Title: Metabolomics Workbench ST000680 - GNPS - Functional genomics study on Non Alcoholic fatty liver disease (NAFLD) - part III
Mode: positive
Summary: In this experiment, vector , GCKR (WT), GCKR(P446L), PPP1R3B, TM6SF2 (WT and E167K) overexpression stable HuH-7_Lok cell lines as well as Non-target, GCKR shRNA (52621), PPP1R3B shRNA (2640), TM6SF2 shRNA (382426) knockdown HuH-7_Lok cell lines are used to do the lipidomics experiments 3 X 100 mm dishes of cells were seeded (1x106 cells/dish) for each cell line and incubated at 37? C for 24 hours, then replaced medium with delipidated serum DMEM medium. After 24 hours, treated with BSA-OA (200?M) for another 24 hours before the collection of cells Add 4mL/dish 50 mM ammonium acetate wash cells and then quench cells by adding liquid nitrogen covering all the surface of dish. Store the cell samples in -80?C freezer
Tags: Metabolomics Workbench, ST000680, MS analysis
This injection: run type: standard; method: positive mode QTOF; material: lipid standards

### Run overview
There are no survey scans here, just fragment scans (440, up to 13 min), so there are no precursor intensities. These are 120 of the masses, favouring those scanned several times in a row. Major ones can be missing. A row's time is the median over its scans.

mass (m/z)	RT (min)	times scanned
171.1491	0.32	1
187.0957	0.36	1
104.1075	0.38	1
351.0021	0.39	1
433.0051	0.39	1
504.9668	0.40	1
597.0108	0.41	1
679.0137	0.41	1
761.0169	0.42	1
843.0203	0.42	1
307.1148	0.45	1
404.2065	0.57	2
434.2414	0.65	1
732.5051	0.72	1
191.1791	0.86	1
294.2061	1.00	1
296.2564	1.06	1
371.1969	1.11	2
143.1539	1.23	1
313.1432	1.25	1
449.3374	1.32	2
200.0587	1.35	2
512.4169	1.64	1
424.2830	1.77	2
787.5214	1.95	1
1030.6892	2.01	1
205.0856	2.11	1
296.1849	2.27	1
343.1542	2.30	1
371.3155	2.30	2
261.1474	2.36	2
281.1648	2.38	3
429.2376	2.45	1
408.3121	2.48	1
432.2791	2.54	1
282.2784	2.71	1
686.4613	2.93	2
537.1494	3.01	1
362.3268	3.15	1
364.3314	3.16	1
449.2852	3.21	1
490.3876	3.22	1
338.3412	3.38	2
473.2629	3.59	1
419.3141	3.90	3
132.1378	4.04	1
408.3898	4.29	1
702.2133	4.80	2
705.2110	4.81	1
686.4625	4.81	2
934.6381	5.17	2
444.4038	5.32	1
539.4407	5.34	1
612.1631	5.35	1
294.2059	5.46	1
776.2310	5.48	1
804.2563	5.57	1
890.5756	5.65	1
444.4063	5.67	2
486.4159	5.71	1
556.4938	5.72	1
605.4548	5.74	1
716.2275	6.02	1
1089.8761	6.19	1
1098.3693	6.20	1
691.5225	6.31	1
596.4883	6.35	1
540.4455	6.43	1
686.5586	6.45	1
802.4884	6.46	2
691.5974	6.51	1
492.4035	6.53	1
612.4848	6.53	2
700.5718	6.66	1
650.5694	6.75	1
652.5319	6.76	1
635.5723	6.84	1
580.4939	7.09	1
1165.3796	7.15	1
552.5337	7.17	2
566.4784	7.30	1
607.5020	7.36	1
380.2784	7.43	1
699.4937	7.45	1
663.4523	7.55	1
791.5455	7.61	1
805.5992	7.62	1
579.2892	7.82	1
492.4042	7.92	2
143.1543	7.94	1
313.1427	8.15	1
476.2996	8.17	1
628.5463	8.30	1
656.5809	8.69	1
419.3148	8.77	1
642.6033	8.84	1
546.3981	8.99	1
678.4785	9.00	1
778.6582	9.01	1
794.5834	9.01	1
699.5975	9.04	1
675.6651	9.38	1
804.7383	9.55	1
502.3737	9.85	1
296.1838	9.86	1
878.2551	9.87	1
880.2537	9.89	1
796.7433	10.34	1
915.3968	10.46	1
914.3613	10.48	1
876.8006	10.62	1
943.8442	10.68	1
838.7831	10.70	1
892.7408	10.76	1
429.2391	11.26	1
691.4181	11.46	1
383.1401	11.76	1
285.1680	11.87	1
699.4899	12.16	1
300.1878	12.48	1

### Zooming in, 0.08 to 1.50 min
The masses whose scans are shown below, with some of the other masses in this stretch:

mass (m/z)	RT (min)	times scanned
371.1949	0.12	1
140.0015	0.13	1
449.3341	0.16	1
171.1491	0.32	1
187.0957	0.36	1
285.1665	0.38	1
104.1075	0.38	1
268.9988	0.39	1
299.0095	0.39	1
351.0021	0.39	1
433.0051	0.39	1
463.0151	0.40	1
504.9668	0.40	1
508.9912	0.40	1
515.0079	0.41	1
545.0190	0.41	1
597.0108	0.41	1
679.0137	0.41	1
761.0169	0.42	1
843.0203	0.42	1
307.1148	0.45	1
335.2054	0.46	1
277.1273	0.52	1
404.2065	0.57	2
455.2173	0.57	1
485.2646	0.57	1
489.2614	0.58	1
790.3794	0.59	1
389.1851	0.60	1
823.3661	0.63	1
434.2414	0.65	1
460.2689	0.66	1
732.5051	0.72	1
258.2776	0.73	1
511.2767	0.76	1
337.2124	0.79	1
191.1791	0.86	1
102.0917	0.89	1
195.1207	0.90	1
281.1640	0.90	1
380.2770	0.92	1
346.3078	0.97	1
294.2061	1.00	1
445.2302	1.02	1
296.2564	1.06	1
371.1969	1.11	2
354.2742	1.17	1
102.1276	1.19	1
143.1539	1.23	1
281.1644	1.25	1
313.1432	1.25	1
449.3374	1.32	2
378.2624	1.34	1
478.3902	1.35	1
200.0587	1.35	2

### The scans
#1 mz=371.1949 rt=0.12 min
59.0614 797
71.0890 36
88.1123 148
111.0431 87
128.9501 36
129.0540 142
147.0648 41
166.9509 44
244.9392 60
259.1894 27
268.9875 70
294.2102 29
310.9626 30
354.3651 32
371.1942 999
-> Small ions: 88.1123 C5H14N+, 59.0614 C2H7N2+. Tentative formulas, best first: C21H27N2O4+, score 0.29. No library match.

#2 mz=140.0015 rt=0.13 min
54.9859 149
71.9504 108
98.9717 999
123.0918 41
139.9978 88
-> Likely inorganic or metal-containing ion. Estimated probability 0.80.

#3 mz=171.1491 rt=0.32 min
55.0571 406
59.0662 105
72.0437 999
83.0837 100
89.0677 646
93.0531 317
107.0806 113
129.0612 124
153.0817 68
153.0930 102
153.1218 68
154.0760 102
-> Small ions: 72.0437 C3H6NO+. No formula scored well. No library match.

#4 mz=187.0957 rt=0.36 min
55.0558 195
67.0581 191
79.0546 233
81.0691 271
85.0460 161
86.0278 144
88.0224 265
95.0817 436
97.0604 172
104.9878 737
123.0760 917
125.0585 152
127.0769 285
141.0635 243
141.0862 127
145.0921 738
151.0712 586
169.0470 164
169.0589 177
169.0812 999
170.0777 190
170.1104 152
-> Ion formula probably C9H15O4+.

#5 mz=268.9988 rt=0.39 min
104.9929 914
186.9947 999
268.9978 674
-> Likely salt cluster ion: C6H9O6Na4+. Estimated probability 0.97.

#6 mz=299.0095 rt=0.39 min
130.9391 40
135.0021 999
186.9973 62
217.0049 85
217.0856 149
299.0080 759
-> Tentative formulas, best first: C7H12N2O7PS+, score 0.22. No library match.

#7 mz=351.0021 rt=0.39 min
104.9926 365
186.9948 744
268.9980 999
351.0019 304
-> Likely salt cluster ion: C8H12O8Na5+. Estimated probability 0.88.

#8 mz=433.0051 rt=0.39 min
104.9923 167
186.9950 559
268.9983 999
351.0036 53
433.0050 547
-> Likely salt cluster ion: C10H15O10Na6+. Estimated probability 0.83.

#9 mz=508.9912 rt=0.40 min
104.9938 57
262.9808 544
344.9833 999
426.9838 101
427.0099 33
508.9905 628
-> Likely inorganic or metal-containing ion. Estimated probability 0.80.

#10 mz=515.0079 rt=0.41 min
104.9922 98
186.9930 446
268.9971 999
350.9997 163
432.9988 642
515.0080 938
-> Likely salt cluster ion: C12H18O12Na7+. Estimated probability 0.92.

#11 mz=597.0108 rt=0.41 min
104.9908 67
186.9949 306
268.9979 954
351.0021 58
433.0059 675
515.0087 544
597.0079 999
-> Likely salt cluster ion: C14H21O14Na8+. Estimated probability 0.87.

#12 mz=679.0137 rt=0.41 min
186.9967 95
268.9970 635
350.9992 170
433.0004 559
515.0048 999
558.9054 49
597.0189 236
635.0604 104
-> Likely salt cluster ion: C16H24O16Na9+. Estimated probability 0.87.

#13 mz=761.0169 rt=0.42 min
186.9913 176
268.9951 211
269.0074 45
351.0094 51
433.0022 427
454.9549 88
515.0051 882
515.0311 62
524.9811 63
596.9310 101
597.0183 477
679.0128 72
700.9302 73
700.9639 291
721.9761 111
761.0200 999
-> Likely salt cluster ion: C18H27O18Na10+. Estimated probability 0.86.

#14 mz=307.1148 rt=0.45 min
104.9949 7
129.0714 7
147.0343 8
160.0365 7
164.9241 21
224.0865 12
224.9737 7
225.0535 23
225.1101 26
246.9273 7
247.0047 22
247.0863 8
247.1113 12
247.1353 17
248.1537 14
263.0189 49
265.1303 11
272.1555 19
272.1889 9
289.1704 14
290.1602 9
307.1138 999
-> No formula scored well. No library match.

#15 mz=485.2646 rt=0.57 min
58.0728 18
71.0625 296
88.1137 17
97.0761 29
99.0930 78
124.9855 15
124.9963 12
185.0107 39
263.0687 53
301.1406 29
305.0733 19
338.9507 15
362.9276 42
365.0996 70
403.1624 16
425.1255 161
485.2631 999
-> Small ions: 99.0930 C5H11N2+, 97.0761 C5H9N2+. No formula scored well. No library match.

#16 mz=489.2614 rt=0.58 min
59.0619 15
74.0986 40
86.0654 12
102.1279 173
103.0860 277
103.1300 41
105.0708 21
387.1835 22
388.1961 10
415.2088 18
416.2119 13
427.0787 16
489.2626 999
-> Small ions: 105.0708 C8H9+, 103.0860 C4H11N2O+, 102.1279 C6H16N+, 59.0619 C2H7N2+. No formula scored well. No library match.

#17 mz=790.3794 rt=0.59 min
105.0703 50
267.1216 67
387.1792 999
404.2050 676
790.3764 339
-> Ion C44H56NO12+, likely [2M+NH4]+ of C22H26O6; structure open. Another ion of the same compound would help confirm this. Estimated probability 0.72.
Peak assignments:
- 105.0703 = C8H9+
- 267.1216 = C14H19O5+
- 387.1792 = C22H27O6+
- 404.2050 = C22H30NO6+
- 790.3764 = C44H56NO12+ (precursor)

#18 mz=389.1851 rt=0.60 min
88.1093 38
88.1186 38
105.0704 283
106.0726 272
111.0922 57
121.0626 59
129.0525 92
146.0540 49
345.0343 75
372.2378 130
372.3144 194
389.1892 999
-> Small ions: 111.0922 C6H11N2+, 105.0704 C8H9+. No formula scored well. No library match.

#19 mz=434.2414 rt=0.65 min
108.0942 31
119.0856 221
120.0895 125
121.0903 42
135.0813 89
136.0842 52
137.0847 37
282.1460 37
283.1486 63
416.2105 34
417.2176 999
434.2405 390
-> Mass differences fit NH3 to 417.2176. Tentative formulas, best first: C19H37N3O6P+, score 0.53. If C19H37N3O6P+: assigned product ions: 417.2176 C19H34N2O6P+, 135.0813 C9H11O+, 119.0856 C9H11+. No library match.

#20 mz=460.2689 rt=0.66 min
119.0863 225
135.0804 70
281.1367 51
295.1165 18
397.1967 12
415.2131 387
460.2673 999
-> Ion formula probably C26H38NO6+. Estimated probability 0.59.
Peak assignments:
- 119.0863 = C9H11+
- 135.0804 = C9H11O+
- 281.1367 = C15H21O5+
- 295.1165 = C15H19O6+
- 415.2131 = C24H31O6+ (C2H7N lost)
- 460.2673 = C26H38NO6+ (precursor)

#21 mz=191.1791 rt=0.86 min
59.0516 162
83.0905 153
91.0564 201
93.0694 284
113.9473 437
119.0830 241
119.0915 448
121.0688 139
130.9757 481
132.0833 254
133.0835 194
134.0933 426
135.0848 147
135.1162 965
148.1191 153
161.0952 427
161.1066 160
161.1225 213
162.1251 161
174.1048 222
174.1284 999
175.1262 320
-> The ion is C14H23+. This scan alone may not settle the call.

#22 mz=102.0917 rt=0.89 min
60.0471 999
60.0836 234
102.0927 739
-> Ion formula probably C5H12NO+.

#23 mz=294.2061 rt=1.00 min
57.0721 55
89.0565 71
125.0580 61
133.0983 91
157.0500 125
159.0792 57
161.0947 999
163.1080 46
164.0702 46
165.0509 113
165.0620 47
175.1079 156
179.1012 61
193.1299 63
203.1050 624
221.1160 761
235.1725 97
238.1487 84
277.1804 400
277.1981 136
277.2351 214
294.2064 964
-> The ion is C17H28NO3+. This scan alone may not settle the call. Estimated probability 0.98.
Peak assignments:
- 159.0792 = C11H11O+
- 161.0947 = C11H13O+
- 164.0702 = C9H10NO2+
- 221.1160 = C13H17O3+ (C4H11N lost)
- 277.1804 = C17H25O3+ (NH3 lost)
- 294.2064 = C17H28NO3+ (precursor)

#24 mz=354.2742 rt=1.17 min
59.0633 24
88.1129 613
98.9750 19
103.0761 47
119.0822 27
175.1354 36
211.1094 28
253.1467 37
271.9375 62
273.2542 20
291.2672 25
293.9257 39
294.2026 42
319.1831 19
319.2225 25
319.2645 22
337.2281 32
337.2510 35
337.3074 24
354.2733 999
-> Tentative formulas, best first: C19H36N3O3+, score 0.76. Top candidate: [M+H]+ of C19H35N3O3. If C19H36N3O3+: fragments: 337.2510 C19H33N2O3+, 211.1094 C10H15N2O3+, 119.0822 C4H11N2O2+, 103.0761 C5H11O2+, 88.1129 C5H14N+. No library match.

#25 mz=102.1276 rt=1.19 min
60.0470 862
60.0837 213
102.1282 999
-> Ion formula probably C6H16N+.

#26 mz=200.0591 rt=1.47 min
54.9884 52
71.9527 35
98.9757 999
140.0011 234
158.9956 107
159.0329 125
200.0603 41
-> Likely calcium adduct ion: CaC7H14NO3+. Estimated probability 0.58.

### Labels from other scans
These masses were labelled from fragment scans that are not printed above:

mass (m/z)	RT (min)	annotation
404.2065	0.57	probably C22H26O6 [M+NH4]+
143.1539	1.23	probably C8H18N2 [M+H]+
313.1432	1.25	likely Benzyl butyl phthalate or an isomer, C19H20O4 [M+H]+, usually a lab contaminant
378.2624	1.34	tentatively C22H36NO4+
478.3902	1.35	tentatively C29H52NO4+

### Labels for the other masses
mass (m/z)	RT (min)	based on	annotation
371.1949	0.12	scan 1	no label
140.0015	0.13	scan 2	probably an inorganic or metal-containing ion
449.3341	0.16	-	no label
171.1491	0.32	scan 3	no label
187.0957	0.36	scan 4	tentatively C9H15O4+
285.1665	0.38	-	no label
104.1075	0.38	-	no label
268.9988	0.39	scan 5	probably a salt cluster ion
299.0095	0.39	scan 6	no label
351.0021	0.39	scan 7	probably a salt cluster ion
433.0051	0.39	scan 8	probably a salt cluster ion
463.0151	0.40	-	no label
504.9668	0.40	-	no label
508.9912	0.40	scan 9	probably an inorganic or metal-containing ion
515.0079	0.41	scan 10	probably a salt cluster ion
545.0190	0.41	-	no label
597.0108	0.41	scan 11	probably a salt cluster ion
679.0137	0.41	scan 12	probably a salt cluster ion
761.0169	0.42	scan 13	probably a salt cluster ion
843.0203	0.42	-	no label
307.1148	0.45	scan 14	no label
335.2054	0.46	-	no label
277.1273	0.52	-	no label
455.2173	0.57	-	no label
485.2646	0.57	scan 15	no label
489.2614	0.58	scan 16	no label
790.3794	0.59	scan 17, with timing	probably [2M+NH4]+ of the molecule that gives 404.2065 (C22H26O6)
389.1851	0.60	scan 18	no label
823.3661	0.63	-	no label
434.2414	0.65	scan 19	no label
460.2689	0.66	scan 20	tentatively C26H38NO6+
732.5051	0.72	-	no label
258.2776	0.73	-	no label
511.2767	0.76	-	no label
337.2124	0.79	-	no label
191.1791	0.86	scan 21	probably C14H23+
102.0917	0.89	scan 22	tentatively C5H12NO+
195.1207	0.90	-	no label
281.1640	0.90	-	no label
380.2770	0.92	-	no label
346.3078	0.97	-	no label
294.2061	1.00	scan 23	probably C17H28NO3+
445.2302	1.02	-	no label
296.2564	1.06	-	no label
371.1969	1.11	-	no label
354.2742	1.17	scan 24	no label
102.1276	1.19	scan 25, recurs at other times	tentatively C6H16N+ (perhaps background, or a peak's tail)
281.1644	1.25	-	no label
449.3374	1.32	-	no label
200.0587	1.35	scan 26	probably a calcium adduct ion

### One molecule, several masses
- At 0.57 min, 2 masses probably come from one molecule, C22H26O6: 404.2065 [M+NH4]+ and 790.3794 [2M+NH4]+.